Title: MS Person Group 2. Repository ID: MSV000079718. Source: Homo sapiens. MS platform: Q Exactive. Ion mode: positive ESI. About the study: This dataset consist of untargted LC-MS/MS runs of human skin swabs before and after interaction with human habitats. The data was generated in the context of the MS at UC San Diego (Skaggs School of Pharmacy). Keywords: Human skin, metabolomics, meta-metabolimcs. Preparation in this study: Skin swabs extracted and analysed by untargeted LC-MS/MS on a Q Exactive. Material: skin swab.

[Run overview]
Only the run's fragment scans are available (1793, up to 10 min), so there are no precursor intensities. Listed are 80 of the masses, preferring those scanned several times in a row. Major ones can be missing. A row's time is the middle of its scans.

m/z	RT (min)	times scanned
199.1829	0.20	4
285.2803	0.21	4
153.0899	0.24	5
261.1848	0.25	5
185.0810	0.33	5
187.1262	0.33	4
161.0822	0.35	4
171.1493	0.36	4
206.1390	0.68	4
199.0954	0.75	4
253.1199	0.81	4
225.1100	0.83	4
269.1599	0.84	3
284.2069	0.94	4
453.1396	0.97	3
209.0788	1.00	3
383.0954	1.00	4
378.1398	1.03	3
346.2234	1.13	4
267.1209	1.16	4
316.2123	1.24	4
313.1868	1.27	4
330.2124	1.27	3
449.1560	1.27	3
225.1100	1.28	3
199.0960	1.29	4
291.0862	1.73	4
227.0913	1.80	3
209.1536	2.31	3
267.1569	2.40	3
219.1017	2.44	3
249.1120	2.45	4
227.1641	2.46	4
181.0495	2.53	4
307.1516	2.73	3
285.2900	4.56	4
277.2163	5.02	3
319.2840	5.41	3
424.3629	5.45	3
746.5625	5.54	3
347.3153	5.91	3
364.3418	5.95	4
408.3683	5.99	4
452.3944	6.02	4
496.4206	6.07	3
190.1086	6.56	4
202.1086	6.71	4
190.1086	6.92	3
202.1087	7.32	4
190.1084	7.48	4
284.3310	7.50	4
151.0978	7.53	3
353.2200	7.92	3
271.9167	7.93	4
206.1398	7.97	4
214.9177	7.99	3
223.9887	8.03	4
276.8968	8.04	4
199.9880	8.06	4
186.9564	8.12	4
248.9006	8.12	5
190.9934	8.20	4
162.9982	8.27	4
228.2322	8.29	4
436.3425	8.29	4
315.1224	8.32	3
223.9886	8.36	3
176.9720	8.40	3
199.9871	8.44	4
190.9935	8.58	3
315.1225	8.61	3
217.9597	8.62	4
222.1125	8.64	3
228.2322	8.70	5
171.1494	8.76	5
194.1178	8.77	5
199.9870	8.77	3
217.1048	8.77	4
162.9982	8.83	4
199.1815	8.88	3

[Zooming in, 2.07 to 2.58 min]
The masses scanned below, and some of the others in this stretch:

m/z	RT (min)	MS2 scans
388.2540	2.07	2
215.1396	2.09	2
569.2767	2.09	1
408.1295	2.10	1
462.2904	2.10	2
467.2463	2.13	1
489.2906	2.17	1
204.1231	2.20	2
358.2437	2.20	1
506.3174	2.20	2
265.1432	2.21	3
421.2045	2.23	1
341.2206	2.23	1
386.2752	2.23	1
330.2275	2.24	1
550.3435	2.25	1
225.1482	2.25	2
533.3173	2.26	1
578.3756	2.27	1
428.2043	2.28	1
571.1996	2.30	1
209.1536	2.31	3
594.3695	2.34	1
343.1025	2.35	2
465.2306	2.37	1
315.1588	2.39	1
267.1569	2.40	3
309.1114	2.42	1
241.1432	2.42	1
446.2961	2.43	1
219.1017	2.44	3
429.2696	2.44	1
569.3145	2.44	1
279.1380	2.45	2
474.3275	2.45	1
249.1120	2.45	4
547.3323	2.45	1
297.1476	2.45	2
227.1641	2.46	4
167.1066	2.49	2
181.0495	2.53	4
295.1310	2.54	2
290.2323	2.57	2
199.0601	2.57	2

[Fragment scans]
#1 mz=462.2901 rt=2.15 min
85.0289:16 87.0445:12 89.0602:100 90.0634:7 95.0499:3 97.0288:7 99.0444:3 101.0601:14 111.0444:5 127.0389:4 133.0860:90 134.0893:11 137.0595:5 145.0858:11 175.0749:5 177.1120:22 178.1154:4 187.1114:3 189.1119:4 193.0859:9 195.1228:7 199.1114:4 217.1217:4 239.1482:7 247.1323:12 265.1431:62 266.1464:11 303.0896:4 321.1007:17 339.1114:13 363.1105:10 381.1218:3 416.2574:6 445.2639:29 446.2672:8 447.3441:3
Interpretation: C19H44NO11+; most likely C19H40O11 as [M+NH4]+. No structure assigned. Confidence 0.99. Likely class: Glycerolipids.
Fragment ions:
- 445.2639 = C19H41O11+ (NH3 lost)
- 247.1323 = C15H19O3+
- 239.1482 = C10H23O6+
- 195.1228 = C8H19O5+
- 193.0859 = C11H13O3+
- 189.1119 = C9H17O4+
- 177.1120 = C8H17O4+
- 175.0749 = C11H11O2+
- 145.0858 = C7H13O3+
- 137.0595 = C8H9O2+
- 133.0860 = C6H13O3+
- 127.0389 = C6H7O3+
- 111.0444 = C6H7O2+
- 101.0601 = C5H9O2+
- 97.0288 = C5H5O2+
- 89.0602 = C4H9O2+
- 87.0445 = C4H7O2+
- 85.0289 = C4H5O2+

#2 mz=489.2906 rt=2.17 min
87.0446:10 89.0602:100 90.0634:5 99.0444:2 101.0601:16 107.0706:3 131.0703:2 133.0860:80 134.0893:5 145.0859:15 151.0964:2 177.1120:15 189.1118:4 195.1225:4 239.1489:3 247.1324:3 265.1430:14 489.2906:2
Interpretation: Composition C21H45O12+; not identified further. Confidence 0.97.
Fragment ions:
- 489.2906 = precursor
- 265.1430 = C15H21O4+
- 177.1120 = C8H17O4+
- 145.0859 = C7H13O3+
- 133.0860 = C6H13O3+
- 101.0601 = C5H9O2+
- 89.0602 = C4H9O2+
- 87.0446 = C4H7O2+

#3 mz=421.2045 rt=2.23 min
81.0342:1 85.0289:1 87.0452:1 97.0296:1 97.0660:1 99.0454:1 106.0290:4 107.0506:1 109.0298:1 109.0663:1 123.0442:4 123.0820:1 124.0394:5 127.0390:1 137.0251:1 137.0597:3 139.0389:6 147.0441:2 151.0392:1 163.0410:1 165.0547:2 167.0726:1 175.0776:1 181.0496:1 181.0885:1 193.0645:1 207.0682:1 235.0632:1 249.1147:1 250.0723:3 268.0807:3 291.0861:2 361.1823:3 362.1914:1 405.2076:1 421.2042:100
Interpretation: Low-mass fragments fit 85.0289 C4H5O2+, 81.0342 C5H5O+.

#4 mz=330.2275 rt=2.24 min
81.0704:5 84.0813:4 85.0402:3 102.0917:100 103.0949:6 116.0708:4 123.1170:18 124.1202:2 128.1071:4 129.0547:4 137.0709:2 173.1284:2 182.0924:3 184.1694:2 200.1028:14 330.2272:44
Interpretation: C17H32NO5+; most likely C17H31NO5 as [M+H]+. No structure assigned. Confidence 0.90.
Possible structures for C17H31NO5 [M+H]+ (probability):
- CCOC(=O)CCC(=O)OC1CC(C)(C)N(CCO)C(C)(C)C1 (in silico) 0.20
- CCOC(=O)CCC(=O)OC(C)N1C(C)(C)CC(O)CC1(C)C 0.03
- not listed 0.77
Fragment ions:
- 330.2272 = precursor
- 129.0547 = C6H9O3+
- 128.1071 = C7H14NO+
- 123.1170 = C9H15+
- 116.0708 = C5H10NO2+
- 102.0917 = C5H12NO+
- 81.0704 = C6H9+

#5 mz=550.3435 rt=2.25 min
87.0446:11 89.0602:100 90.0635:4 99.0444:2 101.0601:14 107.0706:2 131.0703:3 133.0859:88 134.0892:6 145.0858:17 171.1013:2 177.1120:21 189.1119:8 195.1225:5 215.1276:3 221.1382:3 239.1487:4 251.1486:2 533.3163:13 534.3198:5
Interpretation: Tentatively OCCOCCOCCOCC(COCCOCCO)(COCCOCCO)COCCOCCO or a related isomer (C23H48O13, [M+NH4]+). Confidence 0.51.
Fragment ions:
- 533.3163 = C23H49O13+ (NH3 lost)
- 239.1487 = C10H23O6+
- 195.1225 = C8H19O5+
- 189.1119 = C9H17O4+
- 177.1120 = C8H17O4+
- 145.0858 = C7H13O3+
- 133.0859 = C6H13O3+
- 101.0601 = C5H9O2+
- 89.0602 = C4H9O2+
- 87.0446 = C4H7O2+

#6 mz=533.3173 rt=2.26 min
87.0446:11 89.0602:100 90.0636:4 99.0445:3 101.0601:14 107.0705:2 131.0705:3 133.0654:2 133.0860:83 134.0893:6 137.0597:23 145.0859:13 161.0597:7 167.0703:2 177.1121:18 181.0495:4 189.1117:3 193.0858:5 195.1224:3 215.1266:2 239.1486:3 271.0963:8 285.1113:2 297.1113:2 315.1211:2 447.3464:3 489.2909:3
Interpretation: Comes out with scan 5, and together they fit one molecule, C23H48O13, as [M+NH4]+ there and [M+H]+ here. The ion is then C23H49O13+.
Fragment ions:
- 271.0963 = C16H15O4+
- 193.0858 = C11H13O3+
- 177.1121 = C8H17O4+
- 161.0597 = C10H9O2+
- 145.0859 = C7H13O3+
- 137.0597 = C8H9O2+
- 133.0860 = C6H13O3+
- 101.0601 = C5H9O2+
- 89.0602 = C4H9O2+
- 87.0446 = C4H7O2+

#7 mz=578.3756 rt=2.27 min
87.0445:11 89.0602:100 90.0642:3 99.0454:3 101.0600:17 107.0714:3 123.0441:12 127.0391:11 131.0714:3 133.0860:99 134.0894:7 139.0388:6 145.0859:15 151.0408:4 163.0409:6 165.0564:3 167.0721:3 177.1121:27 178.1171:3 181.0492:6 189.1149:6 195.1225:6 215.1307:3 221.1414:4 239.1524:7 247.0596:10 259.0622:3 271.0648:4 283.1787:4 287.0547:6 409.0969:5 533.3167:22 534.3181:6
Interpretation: Composition C25H56NO13+; not identified further. Confidence 0.97.
Fragment ions:
- 533.3167 = C23H49O13+ (C2H7N lost)
- 247.0596 = C13H11O5+
- 195.1225 = C8H19O5+
- 181.0492 = C9H9O4+
- 177.1121 = C8H17O4+
- 145.0859 = C7H13O3+
- 139.0388 = C7H7O3+
- 133.0860 = C6H13O3+
- 127.0391 = C6H7O3+
- 123.0441 = C7H7O2+
- 101.0600 = C5H9O2+
- 89.0602 = C4H9O2+
- 87.0445 = C4H7O2+

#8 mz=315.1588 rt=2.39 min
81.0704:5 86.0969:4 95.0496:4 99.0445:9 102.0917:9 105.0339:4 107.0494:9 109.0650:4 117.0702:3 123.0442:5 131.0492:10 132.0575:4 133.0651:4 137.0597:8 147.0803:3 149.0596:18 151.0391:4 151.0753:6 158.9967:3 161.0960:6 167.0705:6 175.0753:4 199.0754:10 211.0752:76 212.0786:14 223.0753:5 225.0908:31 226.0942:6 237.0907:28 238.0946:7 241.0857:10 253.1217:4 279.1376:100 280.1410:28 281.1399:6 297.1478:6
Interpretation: Composition C19H23O4+; not identified further. Confidence 1.00.
Fragment ions:
- 297.1478 = C19H21O3+ (H2O lost)
- 279.1376 = C19H19O2+ (2 H2O lost)
- 241.0857 = C15H13O3+ (C4H10O lost)
- 237.0907 = C16H13O2+
- 225.0908 = C15H13O2+ (C4H10O2 lost)
- 211.0752 = C14H11O2+
- 199.0754 = C13H11O2+
- 167.0705 = C9H11O3+
- 161.0960 = C11H13O+
- 151.0753 = C9H11O2+
- 149.0596 = C9H9O2+
- 137.0597 = C8H9O2+
- 133.0651 = C9H9O+
- 131.0492 = C9H7O+
- 123.0442 = C7H7O2+
- 107.0494 = C7H7O+
- 99.0445 = C5H7O2+
- 95.0496 = C6H7O+
- 81.0704 = C6H9+

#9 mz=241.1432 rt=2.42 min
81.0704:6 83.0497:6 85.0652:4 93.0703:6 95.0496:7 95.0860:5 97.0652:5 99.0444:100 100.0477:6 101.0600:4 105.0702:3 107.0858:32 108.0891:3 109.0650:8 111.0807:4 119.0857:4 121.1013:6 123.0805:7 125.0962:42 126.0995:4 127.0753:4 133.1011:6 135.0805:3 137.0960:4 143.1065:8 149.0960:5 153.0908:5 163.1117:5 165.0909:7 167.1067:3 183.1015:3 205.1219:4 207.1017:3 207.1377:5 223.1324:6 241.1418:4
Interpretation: C13H21O4+; most likely C13H20O4 as [M+H]+. No structure assigned. Confidence 0.84.
Possible structures for C13H20O4 [M+H]+ (probability):
- 6,6-dimethylundecane-2,5,7,10-tetrone, CC(=O)CCC(=O)C(C)(C)C(=O)CCC(C)=O (in silico) 0.13
- tridecane-2,5,9,12-tetrone, CC(=O)CCC(=O)CCCC(=O)CCC(C)=O 0.08
- CC12CCC3(OO1)C(C)(C)CCC(=O)C3(C)O2 0.03
- not listed 0.76
Fragment ions:
- 241.1418 = precursor
- 223.1324 = C13H19O3+ (H2O lost)
- 205.1219 = C13H17O2+ (2 H2O lost)
- 165.0909 = C10H13O2+ (C3H8O2 lost)
- 163.1117 = C11H15O+ (C2H6O3 lost)
- 153.0908 = C9H13O2+ (C4H8O2 lost)
- 149.0960 = C10H13O+ (C3H8O3 lost)
- 143.1065 = C8H15O2+ (C5H6O2 lost)
- 137.0960 = C9H13O+
- 133.1011 = C10H13+
- 127.0753 = C7H11O2+
- 125.0962 = C8H13O+
- 123.0805 = C8H11O+
- 121.1013 = C9H13+
- 119.0857 = C9H11+
- 109.0650 = C7H9O+
- 107.0858 = C8H11+
- 99.0444 = C5H7O2+
- 97.0652 = C6H9O+
- 95.0860 = C7H11+
- 95.0496 = C6H7O+
- 93.0703 = C7H9+
- 83.0497 = C5H7O+
- 81.0704 = C6H9+

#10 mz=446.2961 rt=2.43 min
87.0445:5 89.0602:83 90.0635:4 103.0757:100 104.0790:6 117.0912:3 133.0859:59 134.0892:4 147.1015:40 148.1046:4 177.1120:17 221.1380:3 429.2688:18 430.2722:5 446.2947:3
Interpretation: [M+NH4]+ of C19H40O10, probably nonaethylene glycol monomethyl ether, COCCOCCOCCOCCOCCOCCOCCOCCOCCO. Confidence 0.73. Likely class: Organooxygen compounds.
Possible structures for C19H40O10 [M+NH4]+ (probability):
- nonaethylene glycol monomethyl ether, COCCOCCOCCOCCOCCOCCOCCOCCOCCO 0.73
- not listed 0.27
Fragment ions:
- 446.2947 = precursor
- 429.2688 = C19H41O10+ (NH3 lost)
- 177.1120 = C8H17O4+
- 147.1015 = C7H15O3+
- 133.0859 = C6H13O3+
- 103.0757 = C5H11O2+
- 89.0602 = C4H9O2+
- 87.0445 = C4H7O2+

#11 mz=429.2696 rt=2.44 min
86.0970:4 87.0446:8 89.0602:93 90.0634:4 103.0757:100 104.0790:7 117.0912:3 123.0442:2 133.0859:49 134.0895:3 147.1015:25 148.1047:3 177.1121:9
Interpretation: Comes out with scan 10, and the two masses fit one molecule, C19H40O10, as [M+NH4]+ there and [M+H]+ here. [M+H]+ of C19H40O10, probably nonaethylene glycol monomethyl ether, COCCOCCOCCOCCOCCOCCOCCOCCOCCO. Confidence 0.76. Likely class: Organooxygen compounds.
Possible structures for C19H40O10 [M+H]+ (probability):
- nonaethylene glycol monomethyl ether, COCCOCCOCCOCCOCCOCCOCCOCCOCCO 0.76
- not listed 0.24
Fragment ions:
- 177.1121 = C8H17O4+
- 147.1015 = C7H15O3+
- 133.0859 = C6H13O3+
- 103.0757 = C5H11O2+
- 89.0602 = C4H9O2+
- 87.0446 = C4H7O2+

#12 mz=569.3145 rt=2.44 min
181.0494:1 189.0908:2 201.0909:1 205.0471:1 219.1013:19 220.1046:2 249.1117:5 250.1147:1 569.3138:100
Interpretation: [M+Na]+ of C24H50O13, probably dodecaethylene glycol, OCCOCCOCCOCCOCCOCCOCCOCCOCCOCCOCCOCCO. Confidence 0.78. Likely class: Organooxygen compounds. Another ion of the same compound would help confirm this.
Fragment ions:
- 569.3138 = precursor
- 249.1117 = C14H17O4+
- 219.1013 = C13H15O3+
- 189.0908 = C12H13O2+
- 181.0494 = C9H9O4+

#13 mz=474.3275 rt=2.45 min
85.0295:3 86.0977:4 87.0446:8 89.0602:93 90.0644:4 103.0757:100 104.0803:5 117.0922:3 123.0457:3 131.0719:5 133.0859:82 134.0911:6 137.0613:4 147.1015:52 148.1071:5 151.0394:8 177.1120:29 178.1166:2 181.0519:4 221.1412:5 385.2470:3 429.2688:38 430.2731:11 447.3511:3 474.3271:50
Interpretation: Low-mass fragments fit 103.0757 C5H11O2+, 89.0602 C4H9O2+, 87.0446 C4H7O2+.

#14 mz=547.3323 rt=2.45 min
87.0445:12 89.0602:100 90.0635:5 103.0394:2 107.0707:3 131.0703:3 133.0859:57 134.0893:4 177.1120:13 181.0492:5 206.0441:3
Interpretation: Elutes with scan 12, and together they fit one molecule, C24H50O13, as [M+Na]+ there and [M+H]+ here. [M+H]+ of C24H50O13, probably dodecaethylene glycol, OCCOCCOCCOCCOCCOCCOCCOCCOCCOCCOCCOCCO. Confidence 0.84. Likely class: Organooxygen compounds.
Possible structures for C24H50O13 [M+H]+ (probability):
- dodecaethylene glycol, OCCOCCOCCOCCOCCOCCOCCOCCOCCOCCOCCOCCO 0.84
- not listed 0.16
Fragment ions:
- 181.0492 = C9H9O4+
- 177.1120 = C8H17O4+
- 133.0859 = C6H13O3+
- 89.0602 = C4H9O2+
- 87.0445 = C4H7O2+

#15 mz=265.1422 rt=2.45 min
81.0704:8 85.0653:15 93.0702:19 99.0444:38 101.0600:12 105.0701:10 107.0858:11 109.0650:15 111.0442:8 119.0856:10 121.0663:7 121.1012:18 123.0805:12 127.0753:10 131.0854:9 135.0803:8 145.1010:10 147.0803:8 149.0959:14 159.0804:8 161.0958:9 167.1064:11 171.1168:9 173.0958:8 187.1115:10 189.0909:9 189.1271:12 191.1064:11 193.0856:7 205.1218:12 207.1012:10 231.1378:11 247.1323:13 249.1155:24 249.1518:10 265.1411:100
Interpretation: Best ion formula, uncertain: C13H22NaO4+. Another ion of the same compound would help confirm this. Confidence 0.51.
Fragment ions:
- 265.1411 = precursor
- 205.1218 = C13H17O2+
- 191.1064 = C12H15O2+
- 189.1271 = C13H17O+
- 187.1115 = C13H15O+
- 173.0958 = C12H13O+
- 171.1168 = C13H15+
- 167.1064 = C10H15O2+ (C3H7NaO2 lost)
- 161.0958 = C11H13O+
- 159.0804 = C11H11O+
- 149.0959 = C10H13O+
- 147.0803 = C10H11O+
- 145.1010 = C11H13+
- 135.0803 = C9H11O+
- 131.0854 = C10H11+
- 127.0753 = C7H11O2+
- 123.0805 = C8H11O+
- 121.1012 = C9H13+
- 119.0856 = C9H11+
- 111.0442 = C6H7O2+
- 109.0650 = C7H9O+
- 107.0858 = C8H11+
- 105.0701 = C8H9+
- 101.0600 = C5H9O2+
- 99.0444 = C5H7O2+
- 93.0702 = C7H9+
- 85.0653 = C5H9O+
- 81.0704 = C6H9+

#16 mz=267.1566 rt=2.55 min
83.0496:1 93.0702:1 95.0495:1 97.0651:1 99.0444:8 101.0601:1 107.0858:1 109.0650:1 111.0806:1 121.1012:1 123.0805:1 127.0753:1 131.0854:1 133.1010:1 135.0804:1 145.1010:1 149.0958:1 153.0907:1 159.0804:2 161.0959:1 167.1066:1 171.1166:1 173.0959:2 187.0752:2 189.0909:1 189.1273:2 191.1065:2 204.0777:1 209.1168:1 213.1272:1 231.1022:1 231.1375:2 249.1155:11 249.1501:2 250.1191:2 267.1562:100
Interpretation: Composition C13H24NaO4+; not identified further. Another ion of the same compound would help confirm this.

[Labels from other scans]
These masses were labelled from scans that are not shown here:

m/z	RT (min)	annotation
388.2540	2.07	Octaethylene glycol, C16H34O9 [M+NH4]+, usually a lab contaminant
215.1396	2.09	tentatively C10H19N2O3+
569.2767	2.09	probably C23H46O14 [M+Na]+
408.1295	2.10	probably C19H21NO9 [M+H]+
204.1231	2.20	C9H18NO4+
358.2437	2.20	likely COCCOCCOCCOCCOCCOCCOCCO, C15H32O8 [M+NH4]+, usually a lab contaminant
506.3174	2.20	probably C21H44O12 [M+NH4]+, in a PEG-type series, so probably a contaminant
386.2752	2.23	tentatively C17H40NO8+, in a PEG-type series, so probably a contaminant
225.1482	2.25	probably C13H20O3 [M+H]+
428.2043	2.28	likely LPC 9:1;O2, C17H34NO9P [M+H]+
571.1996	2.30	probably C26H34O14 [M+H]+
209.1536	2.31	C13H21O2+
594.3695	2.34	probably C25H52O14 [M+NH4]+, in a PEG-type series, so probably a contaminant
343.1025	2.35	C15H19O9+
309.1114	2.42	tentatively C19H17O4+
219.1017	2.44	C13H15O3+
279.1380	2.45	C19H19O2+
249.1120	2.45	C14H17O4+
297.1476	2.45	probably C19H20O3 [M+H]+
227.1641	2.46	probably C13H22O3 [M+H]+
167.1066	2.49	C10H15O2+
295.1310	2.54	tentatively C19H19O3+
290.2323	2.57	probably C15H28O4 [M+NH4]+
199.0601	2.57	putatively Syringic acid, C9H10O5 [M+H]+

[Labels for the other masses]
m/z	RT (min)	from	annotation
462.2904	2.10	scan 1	probably C19H40O11 [M+NH4]+, in a PEG-type series, so probably a contaminant
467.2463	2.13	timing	probably [M+Na]+ of the molecule that gives 462.2904 (C19H40O11), in a PEG-type series, so probably a contaminant
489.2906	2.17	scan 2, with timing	probably [M+H]+ of the molecule that gives 506.3174 (C21H44O12), in a PEG-type series, so probably a contaminant
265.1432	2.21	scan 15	tentatively C13H22NaO4+
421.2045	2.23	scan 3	unknown
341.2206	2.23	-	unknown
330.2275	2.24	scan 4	probably C17H31NO5 [M+H]+
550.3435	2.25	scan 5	tentatively OCCOCCOCCOCC(COCCOCCO)(COCCOCCO)COCCOCCO or an isomer, C23H48O13 [M+NH4]+, usually a lab contaminant
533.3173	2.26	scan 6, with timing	probably [M+H]+ of the molecule that gives 550.3435 (tentatively OCCOCCOCCOCC(COCCOCCO)(COCCOCCO)COCCOCCO or an isomer), usually a lab contaminant
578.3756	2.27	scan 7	C25H56NO13+
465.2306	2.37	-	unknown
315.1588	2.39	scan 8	C19H23O4+
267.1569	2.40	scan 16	probably C13H24NaO4+
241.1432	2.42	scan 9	probably C13H20O4 [M+H]+
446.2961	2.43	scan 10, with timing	probably [M+NH4]+ of the molecule that gives 429.2696 (likely nonaethylene glycol monomethyl ether), usually a lab contaminant
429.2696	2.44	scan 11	likely nonaethylene glycol monomethyl ether, C19H40O10 [M+H]+, usually a lab contaminant
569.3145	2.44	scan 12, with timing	probably [M+Na]+ of the molecule that gives 547.3323 (likely dodecaethylene glycol), usually a lab contaminant
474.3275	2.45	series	probably an ethoxylated polymer, in a series 44.026 Da apart in neutral mass
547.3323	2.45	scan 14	likely dodecaethylene glycol, C24H50O13 [M+H]+, usually a lab contaminant
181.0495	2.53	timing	probably [M+H-H2O]+ of the molecule that gives 199.0601 (putatively Syringic acid)

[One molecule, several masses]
- At 2.10 min, 2 masses probably come from one molecule, C19H40O11, in a PEG-type series, so probably a contaminant: 462.2904 [M+NH4]+ and 467.2463 [M+Na]+.
- At 2.20 min, 2 masses probably come from one molecule, C21H44O12, in a PEG-type series, so probably a contaminant: 506.3174 [M+NH4]+ and 489.2906 [M+H]+.
- At 2.25 min, 2 masses probably come from one molecule, tentatively OCCOCCOCCOCC(COCCOCCO)(COCCOCCO)COCCOCCO or an isomer (C23H48O13), usually a lab contaminant: 550.3435 [M+NH4]+ and 533.3173 [M+H]+.
- At 2.44 min, 2 masses probably come from one molecule, likely nonaethylene glycol monomethyl ether (C19H40O10), usually a lab contaminant: 429.2696 [M+H]+ and 446.2961 [M+NH4]+.
- At 2.45 min, 2 masses probably come from one molecule, likely dodecaethylene glycol (C24H50O13), usually a lab contaminant: 547.3323 [M+H]+ and 569.3145 [M+Na]+.
- At 2.57 min, 2 masses probably come from one molecule, putatively Syringic acid (C9H10O5): 199.0601 [M+H]+ and 181.0495 [M+H-H2O]+.